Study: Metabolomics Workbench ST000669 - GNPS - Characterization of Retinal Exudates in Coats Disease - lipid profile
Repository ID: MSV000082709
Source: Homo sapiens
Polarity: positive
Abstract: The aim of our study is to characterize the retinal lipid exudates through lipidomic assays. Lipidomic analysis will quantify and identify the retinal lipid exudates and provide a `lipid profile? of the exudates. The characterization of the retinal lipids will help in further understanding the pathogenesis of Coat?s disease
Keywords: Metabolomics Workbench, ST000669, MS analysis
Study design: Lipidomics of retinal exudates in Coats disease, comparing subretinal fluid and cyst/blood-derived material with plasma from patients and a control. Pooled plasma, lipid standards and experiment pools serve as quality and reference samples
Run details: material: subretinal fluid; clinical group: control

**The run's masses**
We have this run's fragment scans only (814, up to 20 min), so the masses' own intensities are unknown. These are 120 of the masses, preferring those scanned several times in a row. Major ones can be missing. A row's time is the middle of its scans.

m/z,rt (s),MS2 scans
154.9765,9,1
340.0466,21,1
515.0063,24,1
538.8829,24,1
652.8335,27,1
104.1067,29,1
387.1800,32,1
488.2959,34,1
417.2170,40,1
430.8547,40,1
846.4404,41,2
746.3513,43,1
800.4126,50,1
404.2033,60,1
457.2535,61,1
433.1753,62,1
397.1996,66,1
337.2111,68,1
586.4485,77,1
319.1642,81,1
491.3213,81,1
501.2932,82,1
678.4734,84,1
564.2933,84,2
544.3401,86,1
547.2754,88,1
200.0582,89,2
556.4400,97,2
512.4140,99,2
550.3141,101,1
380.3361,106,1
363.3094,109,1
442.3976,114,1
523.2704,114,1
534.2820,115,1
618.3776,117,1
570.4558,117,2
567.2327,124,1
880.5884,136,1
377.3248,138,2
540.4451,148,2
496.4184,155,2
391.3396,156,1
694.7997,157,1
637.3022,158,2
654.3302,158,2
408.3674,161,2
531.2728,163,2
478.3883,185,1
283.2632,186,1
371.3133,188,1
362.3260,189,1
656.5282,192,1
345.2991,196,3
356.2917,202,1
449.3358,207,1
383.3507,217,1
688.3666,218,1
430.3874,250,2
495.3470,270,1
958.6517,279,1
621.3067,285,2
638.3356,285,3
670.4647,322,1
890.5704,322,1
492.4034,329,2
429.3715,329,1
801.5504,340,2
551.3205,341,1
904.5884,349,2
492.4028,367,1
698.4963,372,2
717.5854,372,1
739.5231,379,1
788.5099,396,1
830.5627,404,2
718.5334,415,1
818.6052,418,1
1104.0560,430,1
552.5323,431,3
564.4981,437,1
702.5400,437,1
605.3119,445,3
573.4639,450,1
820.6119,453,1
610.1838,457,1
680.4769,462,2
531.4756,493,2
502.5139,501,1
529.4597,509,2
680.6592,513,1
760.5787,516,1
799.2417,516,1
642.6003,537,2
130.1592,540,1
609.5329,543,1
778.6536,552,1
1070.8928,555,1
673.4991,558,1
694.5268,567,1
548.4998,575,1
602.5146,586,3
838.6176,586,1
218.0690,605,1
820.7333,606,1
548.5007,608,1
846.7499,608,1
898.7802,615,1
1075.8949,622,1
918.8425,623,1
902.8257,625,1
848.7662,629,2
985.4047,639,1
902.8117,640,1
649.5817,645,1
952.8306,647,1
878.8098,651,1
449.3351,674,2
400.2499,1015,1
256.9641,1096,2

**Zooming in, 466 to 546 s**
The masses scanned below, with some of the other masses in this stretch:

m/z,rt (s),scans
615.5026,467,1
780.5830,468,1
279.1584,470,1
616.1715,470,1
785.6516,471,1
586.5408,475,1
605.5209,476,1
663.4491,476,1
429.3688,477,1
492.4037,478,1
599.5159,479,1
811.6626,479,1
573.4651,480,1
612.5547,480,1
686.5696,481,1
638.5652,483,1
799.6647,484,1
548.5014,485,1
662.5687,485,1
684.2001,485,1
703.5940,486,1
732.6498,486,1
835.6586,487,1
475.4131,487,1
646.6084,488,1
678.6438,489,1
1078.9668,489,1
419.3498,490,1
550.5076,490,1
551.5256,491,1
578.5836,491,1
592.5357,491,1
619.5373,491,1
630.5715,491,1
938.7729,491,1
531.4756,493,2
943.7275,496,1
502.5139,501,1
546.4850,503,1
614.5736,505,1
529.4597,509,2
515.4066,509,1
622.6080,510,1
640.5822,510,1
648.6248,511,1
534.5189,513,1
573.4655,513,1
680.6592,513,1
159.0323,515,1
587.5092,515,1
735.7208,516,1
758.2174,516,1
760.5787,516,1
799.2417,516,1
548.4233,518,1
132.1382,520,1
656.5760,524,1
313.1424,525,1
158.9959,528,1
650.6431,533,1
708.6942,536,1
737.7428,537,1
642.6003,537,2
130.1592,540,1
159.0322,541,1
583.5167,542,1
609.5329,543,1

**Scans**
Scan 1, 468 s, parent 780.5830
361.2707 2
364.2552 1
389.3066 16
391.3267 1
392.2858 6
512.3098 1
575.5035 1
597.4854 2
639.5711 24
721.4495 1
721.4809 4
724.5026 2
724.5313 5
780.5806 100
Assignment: Mass differences fit C2H8NO4P to 639.5711. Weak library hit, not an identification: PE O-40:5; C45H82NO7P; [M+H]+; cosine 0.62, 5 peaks.

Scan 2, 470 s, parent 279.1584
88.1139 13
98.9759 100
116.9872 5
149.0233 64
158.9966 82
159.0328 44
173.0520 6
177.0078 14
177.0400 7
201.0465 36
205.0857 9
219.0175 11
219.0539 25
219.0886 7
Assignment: Likely calcium adduct ion: CaC10H27N2O4+.

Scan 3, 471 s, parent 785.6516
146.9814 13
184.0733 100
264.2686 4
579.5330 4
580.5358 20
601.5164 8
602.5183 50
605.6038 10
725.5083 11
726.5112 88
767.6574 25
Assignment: [M+H]+ of SM 40:2;O2, C45H89N2O6P.
Annotated peaks: 605.6038 = C44H77+ | 264.2686 = C18H34N+ | 184.0733 = C5H15NO4P+

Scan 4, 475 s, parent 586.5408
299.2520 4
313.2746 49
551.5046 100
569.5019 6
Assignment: DG 16:0_16:0, C35H68O5, [M+NH4]+; diacylglycerol by its class-specific fragments.
Annotated peaks: 551.5046 = C35H67O4+ (loss of H2O + NH3) | 313.2746 = C19H37O3+

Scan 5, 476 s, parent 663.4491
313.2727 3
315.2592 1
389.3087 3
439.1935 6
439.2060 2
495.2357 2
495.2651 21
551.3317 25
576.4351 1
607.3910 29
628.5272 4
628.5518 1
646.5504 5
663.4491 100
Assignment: [M+H]+ of C42H63O4P: Tris(2,4-di-tert-butylphenyl)phosphate, CC(C)(C)c1ccc(OP(=O)(Oc2ccc(C(C)(C)C)cc2C(C)(C)C)Oc2ccc(C(C)(C)C)cc2C(C)(C)C)c(C(C)(C)C)c1. Class: Organic phosphoric acids and derivatives.
Annotated peaks: 663.4491 = C42H64O4P+ (precursor) | 607.3910 = C38H56O4P+ (loss of C4H8) | 551.3317 = C34H48O4P+ (loss of C8H16) | 495.2651 = C30H40O4P+ (loss of C12H24) | 439.2060 = C26H32O4P+
Possible structures for C42H63O4P [M+H]+ (probability): 0.91 Tris(2,4-di-tert-butylphenyl)phosphate, CC(C)(C)c1ccc(OP(=O)(Oc2ccc(C(C)(C)C)cc2C(C)(C)C)Oc2ccc(C(C)(C)C)cc2C(C)(C)C)c(C(C)(C)C)c1 | 0.09 something else

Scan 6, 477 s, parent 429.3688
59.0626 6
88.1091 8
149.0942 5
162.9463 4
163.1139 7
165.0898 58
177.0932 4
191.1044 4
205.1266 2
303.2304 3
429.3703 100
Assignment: Best ion formula, uncertain: C29H49O2+. The call may need more than this one scan.
Annotated peaks: 429.3703 = C29H49O2+ (precursor) | 303.2304 = C20H31O2+ (loss of C9H18) | 165.0898 = C10H13O2+
Possible structures for C29H48O2 [M+H]+ (probability): 0.19 CCC(CCC(C)C1CCC2C3C(=O)C=C4CC(O)CCC4(C)C3CCC12C)C(C)C | 0.03 Stigmastane-3,6-dione, CCC(CCC(C)C1CCC2C3CC(=O)C4CC(=O)CCC4(C)C3CCC12C)C(C)C | 0.03 CCC(CCC(C)C1CCC2C3C(C=O)=C4CC(O)CCC4(C)C3CCC12C)C(C)C | 0.75 something else

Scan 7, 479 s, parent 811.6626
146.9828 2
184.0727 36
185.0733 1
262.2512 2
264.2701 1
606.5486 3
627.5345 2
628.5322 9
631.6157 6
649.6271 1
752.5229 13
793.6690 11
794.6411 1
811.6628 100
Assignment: [M+H]+ of SM 42:3;O2, C47H91N2O6P.
Annotated peaks: 811.6628 = C47H92N2O6P+ (precursor) | 262.2512 = C18H32N+ | 184.0727 = C5H15NO4P+ | 146.9828 = C4H4O4P+

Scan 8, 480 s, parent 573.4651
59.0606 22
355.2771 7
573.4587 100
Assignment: Best ion formula, uncertain: C35H66KO3+. Another ion of the same compound would help confirm this.

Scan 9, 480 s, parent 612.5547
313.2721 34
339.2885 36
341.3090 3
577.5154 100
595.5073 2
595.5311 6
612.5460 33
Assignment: [M+NH4]+ of DG 16:0_18:1, C37H70O5 (rule-based lipid annotation).
Annotated peaks: 595.5311 = C37H71O5+ (loss of NH3) | 577.5154 = C37H69O4+ (loss of H2O + NH3) | 339.2885 = C21H39O3+ | 313.2721 = C19H37O3+

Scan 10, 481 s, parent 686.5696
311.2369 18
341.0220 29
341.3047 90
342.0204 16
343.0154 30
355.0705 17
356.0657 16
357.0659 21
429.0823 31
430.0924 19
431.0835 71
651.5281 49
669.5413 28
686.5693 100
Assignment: Ion C43H76NO5+, likely [M+NH4]+ of C43H72O5; structure open.

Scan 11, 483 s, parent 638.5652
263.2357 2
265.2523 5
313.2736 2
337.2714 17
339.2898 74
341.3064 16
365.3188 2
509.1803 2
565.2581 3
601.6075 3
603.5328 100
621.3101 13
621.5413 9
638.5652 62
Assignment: Level 3: DG 18:1_18:1 | C39H72O5 | [M+NH4]+.
Annotated peaks: 638.5652 = C39H76NO5+ (precursor) | 621.5413 = C39H73O5+ (loss of NH3) | 603.5328 = C39H71O4+ (loss of H2O + NH3) | 341.3064 = C21H41O3+ | 339.2898 = C21H39O3+ | 337.2714 = C21H37O3+ | 265.2523 = C18H33O+

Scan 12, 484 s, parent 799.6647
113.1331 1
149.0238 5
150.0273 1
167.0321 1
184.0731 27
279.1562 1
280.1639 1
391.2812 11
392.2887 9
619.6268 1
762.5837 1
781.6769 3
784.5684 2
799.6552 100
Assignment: [M+H]+ of SM 41:2;O2, C46H91N2O6P (rule-based lipid annotation).
Annotated peaks: 184.0731 = C5H15NO4P+ | 149.0238 = C8H5O3+

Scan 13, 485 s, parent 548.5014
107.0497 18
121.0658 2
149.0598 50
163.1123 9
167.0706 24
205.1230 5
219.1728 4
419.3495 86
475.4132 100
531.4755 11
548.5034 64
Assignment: Ion formula C35H66NO3+; adduct and structure open.
Annotated peaks: 548.5034 = C35H66NO3+ (precursor) | 531.4755 = C35H63O3+ (loss of NH3) | 475.4132 = C31H55O3+ (loss of C4H11N) | 419.3495 = C27H47O3+ (loss of C8H19N) | 205.1230 = C13H17O2+ | 167.0706 = C9H11O3+ | 163.1123 = C11H15O+ | 149.0598 = C9H9O2+ | 107.0497 = C7H7O+

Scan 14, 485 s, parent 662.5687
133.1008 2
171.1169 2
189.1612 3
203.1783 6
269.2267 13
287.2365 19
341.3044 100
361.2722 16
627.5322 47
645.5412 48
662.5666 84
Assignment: Level 3: DG 18:0_20:4 | C41H72O5 | [M+NH4]+.
Annotated peaks: 662.5666 = C41H76NO5+ (precursor) | 645.5412 = C41H73O5+ (loss of NH3) | 627.5322 = C41H71O4+ (loss of H2O + NH3) | 361.2722 = C23H37O3+ | 341.3044 = C21H41O3+ | 287.2365 = C20H31O+ | 269.2267 = C20H29+ | 203.1783 = C15H23+

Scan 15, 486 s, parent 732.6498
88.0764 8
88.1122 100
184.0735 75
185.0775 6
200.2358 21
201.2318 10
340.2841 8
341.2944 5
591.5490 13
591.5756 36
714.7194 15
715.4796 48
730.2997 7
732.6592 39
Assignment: Low-mass fragments fit 88.1122 C5H14N+, 88.0764 C4H10NO+.

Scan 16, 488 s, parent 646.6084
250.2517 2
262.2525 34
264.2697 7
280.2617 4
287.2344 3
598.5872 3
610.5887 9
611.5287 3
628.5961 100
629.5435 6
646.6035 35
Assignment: Ion formula C42H80NO3+; adduct and structure open.

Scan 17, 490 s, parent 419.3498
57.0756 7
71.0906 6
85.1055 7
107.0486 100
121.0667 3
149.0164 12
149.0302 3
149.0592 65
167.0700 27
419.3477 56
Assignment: Ion formula C27H47O3+; adduct and structure open. Class: Fatty Acyls. Possibly formed in the source.
Annotated peaks: 419.3477 = C27H47O3+ (precursor) | 167.0700 = C9H11O3+ | 149.0592 = C9H9O2+ | 107.0486 = C7H7O+

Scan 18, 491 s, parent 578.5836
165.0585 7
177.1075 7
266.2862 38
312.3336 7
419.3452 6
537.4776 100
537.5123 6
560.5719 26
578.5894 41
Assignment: Best ion formula, uncertain: C38H76NO2+.

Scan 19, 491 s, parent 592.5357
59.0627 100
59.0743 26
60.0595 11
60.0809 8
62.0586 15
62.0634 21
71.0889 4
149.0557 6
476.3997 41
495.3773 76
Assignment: Low-mass fragments fit 62.0586 C2H8NO+, 60.0809 C3H10N+.

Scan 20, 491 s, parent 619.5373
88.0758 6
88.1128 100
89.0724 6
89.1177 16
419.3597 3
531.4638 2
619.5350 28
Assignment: Low-mass fragments fit 88.1128 C5H14N+, 88.0758 C4H10NO+. Tentative formulas, best first: C38H71N2O4+, score 0.20.

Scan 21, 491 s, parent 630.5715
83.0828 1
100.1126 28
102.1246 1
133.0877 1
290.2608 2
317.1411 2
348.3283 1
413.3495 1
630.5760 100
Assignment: A weak lead: Cer 39:1;O2, C39H77NO3, [M+Na]+. Another ion of the same compound would help confirm this.
Annotated peaks: 630.5760 = C39H77NNaO3+ (precursor) | 348.3283 = C23H42NO+ | 100.1126 = C6H14N+

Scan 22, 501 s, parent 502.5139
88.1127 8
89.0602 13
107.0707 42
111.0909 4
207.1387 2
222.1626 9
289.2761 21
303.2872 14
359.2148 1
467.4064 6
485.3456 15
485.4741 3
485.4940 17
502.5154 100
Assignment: Best ion formula, uncertain: C31H68NO3+.
Annotated peaks: 502.5154 = C31H68NO3+ (precursor) | 485.4940 = C31H65O3+ (loss of NH3) | 303.2872 = C18H39O3+ (loss of C13H29N) | 289.2761 = C17H37O3+ | 107.0707 = C4H11O3+
Possible structures for C31H64O3 [M+NH4]+ (probability): 0.11 CCCCCCCCCCCCCCCCCCCCCCCCCCCOCCOCCO (in silico) | 0.04 CCCCCCCCCCCCCCOCCOCCOCCCCCCCCCCCCC (in silico) | 0.85 something else

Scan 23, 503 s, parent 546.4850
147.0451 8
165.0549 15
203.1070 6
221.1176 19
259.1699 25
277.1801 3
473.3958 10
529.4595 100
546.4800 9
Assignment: Ion formula C35H64NO3+; adduct and structure open.
Annotated peaks: 529.4595 = C35H61O3+ (loss of NH3) | 473.3958 = C31H53O3+ (loss of C4H11N) | 259.1699 = C17H23O2+ | 221.1176 = C13H17O3+ | 203.1070 = C13H15O2+ | 165.0549 = C9H9O3+ | 147.0451 = C9H7O2+

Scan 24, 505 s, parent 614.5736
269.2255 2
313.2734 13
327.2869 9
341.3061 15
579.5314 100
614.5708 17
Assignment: Best ion formula, uncertain: C37H76NO5+.
Annotated peaks: 614.5708 = C37H76NO5+ (precursor) | 579.5314 = C37H71O4+ (loss of H2O + NH3) | 341.3061 = C21H41O3+ | 327.2869 = C20H39O3+ | 313.2734 = C19H37O3+

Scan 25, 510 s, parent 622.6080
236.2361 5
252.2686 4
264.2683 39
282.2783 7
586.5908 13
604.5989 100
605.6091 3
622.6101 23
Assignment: Lipid: Cer 18:1;O2/22:0 (C40H79NO3, [M+H]+).
Annotated peaks: 622.6101 = C40H80NO3+ (precursor) | 604.5989 = C40H78NO2+ (loss of H2O) | 586.5908 = C40H76NO+ (loss of 2 H2O) | 282.2783 = C18H36NO+ | 264.2683 = C18H34N+ | 236.2361 = C16H30N+

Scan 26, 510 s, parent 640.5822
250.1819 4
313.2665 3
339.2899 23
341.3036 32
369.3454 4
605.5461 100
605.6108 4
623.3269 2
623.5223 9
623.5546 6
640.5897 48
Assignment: diacylglycerol; DG 18:0_18:1; C39H74O5; [M+NH4]+. Chain lengths come from the fragments; sn-positions and double-bond positions are open.
Annotated peaks: 640.5897 = C39H78NO5+ (precursor) | 605.5461 = C39H73O4+ (loss of H2O + NH3) | 341.3036 = C21H41O3+ | 339.2899 = C21H39O3+ | 250.1819 = C15H24NO2+

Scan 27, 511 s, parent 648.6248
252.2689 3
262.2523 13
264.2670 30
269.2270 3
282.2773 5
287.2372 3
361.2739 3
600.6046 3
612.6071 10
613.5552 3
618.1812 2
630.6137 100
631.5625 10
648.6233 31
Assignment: Ion C42H82NO3+, likely [M+H]+ of C42H81NO3; structure open.
Annotated peaks: 648.6233 = C42H82NO3+ (precursor) | 630.6137 = C42H80NO2+ (loss of H2O) | 612.6071 = C42H78NO+ (loss of 2 H2O) | 282.2773 = C18H36NO+ | 264.2670 = C18H34N+ | 262.2523 = C18H32N+

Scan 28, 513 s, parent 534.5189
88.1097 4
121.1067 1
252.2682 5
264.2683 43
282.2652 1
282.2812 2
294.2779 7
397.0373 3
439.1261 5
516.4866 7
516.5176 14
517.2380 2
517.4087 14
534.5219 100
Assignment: The fragments point to ceramide: Cer 18:1;O2/17:0, C35H69NO3, [M+H-H2O]+.
Annotated peaks: 534.5219 = C35H68NO2+ (precursor) | 516.5176 = C35H66NO+ (loss of H2O) | 294.2779 = C19H36NO+ | 282.2812 = C18H36NO+ | 264.2683 = C18H34N+ | 252.2682 = C17H34N+

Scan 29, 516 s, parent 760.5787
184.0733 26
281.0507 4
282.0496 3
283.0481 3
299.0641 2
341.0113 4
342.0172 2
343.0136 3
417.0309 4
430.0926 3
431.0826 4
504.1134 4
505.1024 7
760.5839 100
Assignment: Level 3: PC 34:1 | C42H82NO8P | [M+H]+.
Annotated peaks: 760.5839 = C42H83NO8P+ (precursor) | 184.0733 = C5H15NO4P+

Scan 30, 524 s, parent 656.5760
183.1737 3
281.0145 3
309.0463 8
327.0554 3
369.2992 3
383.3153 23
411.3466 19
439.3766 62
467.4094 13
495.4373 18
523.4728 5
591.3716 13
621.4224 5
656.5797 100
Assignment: [M+NH4]+ of TG 36:0, C39H74O6 (rule-based lipid annotation).
Annotated peaks: 656.5797 = C39H78NO6+ (precursor) | 523.4728 = C33H63O4+ (loss of C6H15NO2) | 495.4373 = C31H59O4+ (loss of C8H19NO2) | 467.4094 = C29H55O4+ (loss of C10H23NO2) | 439.3766 = C27H51O4+ | 411.3466 = C25H47O4+ | 383.3153 = C23H43O4+ | 369.2992 = C22H41O4+ | 183.1737 = C12H23O+

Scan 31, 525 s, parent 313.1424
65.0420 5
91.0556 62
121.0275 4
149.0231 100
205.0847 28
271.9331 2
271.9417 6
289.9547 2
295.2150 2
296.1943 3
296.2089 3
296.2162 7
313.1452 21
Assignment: [M+H]+ of C19H20O4; probably Benzyl butyl phthalate, CCCCOC(=O)c1ccccc1C(=O)OCc1ccccc1 or a near isomer.
Annotated peaks: 313.1452 = C19H21O4+ (precursor) | 205.0847 = C12H13O3+ (loss of C7H8O) | 149.0231 = C8H5O3+ (loss of C11H16O) | 91.0556 = C7H7+
Possible structures for C19H20O4 [M+H]+ (probability): 0.44 Benzyl butyl phthalate, CCCCOC(=O)c1ccccc1C(=O)OCc1ccccc1 | 0.56 something else

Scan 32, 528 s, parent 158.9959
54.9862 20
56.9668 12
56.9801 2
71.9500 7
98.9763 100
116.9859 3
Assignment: Reads as inorganic or metal-containing ion.

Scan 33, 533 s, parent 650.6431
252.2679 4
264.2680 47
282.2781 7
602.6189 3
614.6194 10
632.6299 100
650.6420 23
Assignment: [M+H]+ of Cer 18:1;O2/24:0, C42H83NO3 (rule-based lipid annotation).
Annotated peaks: 650.6420 = C42H84NO3+ (precursor) | 632.6299 = C42H82NO2+ (loss of H2O) | 614.6194 = C42H80NO+ (loss of 2 H2O) | 282.2781 = C18H36NO+ | 264.2680 = C18H34N+ | 252.2679 = C17H34N+

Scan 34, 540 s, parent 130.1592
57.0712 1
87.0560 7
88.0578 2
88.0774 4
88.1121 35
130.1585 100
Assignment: Ion formula C8H20N+; adduct and structure open.
Annotated peaks: 130.1585 = C8H20N+ (precursor) | 88.1121 = C5H14N+ (loss of C3H6)

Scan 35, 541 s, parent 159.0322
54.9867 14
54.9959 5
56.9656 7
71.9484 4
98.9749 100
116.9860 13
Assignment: Reads as inorganic or metal-containing ion.

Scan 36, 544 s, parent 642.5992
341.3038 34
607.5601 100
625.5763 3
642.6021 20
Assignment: diacylglycerol; DG 18:0_18:0; C39H76O5; [M+NH4]+. The spectrum gives chain length, not branching or attachment site.
Annotated peaks: 642.6021 = C39H80NO5+ (precursor) | 607.5601 = C39H75O4+ (loss of H2O + NH3) | 341.3038 = C21H41O3+

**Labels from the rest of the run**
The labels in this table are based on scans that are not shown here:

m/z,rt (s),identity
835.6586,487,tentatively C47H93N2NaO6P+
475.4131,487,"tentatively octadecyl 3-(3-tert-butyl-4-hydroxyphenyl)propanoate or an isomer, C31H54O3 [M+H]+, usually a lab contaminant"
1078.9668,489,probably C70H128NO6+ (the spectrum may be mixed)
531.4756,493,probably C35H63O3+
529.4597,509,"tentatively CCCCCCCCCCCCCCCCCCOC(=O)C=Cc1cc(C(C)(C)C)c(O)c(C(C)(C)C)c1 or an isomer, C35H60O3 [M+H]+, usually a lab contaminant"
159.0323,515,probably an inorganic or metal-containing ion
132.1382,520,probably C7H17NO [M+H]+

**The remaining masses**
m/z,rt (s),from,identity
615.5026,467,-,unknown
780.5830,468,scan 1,unknown
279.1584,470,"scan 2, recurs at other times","probably a calcium adduct ion (perhaps background, or a peak's tail)"
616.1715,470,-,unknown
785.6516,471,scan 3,"SM 40:2;O2, C45H89N2O6P [M+H]+"
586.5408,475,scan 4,"DG 16:0_16:0, C35H68O5 [M+NH4]+"
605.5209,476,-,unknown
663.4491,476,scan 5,"Tris(2,4-di-tert-butylphenyl)phosphate, C42H63O4P [M+H]+, usually a lab contaminant"
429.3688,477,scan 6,tentatively C29H49O2+
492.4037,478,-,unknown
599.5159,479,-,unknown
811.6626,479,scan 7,"SM 42:3;O2, C47H91N2O6P [M+H]+"
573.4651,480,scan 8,tentatively C35H66KO3+
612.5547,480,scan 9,"DG 16:0_18:1, C37H70O5 [M+NH4]+"
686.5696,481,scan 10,probably C43H72O5 [M+NH4]+
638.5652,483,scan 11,"DG 18:1_18:1, C39H72O5 [M+NH4]+"
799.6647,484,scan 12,"SM 41:2;O2, C46H91N2O6P [M+H]+"
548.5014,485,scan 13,C35H66NO3+
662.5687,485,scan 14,"DG 18:0_20:4, C41H72O5 [M+NH4]+"
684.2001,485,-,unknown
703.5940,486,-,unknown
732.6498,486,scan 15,unknown
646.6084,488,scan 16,probably C42H80NO3+
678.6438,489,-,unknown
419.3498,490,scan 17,C27H47O3+
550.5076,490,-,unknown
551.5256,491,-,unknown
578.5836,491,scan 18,tentatively C38H76NO2+
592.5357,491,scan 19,unknown
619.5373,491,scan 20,unknown
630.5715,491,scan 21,"tentatively Cer 39:1;O2, C39H77NO3 [M+Na]+"
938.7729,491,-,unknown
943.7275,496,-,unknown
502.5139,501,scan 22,tentatively C31H68NO3+
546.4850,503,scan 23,C35H64NO3+
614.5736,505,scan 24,tentatively C37H76NO5+
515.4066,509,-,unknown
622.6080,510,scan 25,"Cer 18:1;O2/22:0, C40H79NO3 [M+H]+"
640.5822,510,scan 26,"DG 18:0_18:1, C39H74O5 [M+NH4]+"
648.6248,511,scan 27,probably C42H81NO3 [M+H]+
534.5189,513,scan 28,"Cer 18:1;O2/17:0, C35H69NO3 [M+H-H2O]+"
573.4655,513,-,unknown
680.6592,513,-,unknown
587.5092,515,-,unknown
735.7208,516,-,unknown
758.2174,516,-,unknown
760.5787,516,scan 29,"PC 34:1, C42H82NO8P [M+H]+"
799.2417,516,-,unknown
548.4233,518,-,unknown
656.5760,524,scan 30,"TG 36:0, C39H74O6 [M+NH4]+"
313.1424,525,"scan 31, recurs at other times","likely Benzyl butyl phthalate or an isomer, C19H20O4 [M+H]+, usually a lab contaminant (perhaps background, or a peak's tail)"
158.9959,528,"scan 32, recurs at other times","probably an inorganic or metal-containing ion (perhaps background, or a peak's tail)"
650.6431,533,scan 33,"Cer 18:1;O2/24:0, C42H83NO3 [M+H]+"
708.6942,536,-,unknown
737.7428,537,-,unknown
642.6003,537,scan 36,"DG 18:0_18:0, C39H76O5 [M+NH4]+"
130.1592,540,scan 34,C8H20N+
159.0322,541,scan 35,probably an inorganic or metal-containing ion
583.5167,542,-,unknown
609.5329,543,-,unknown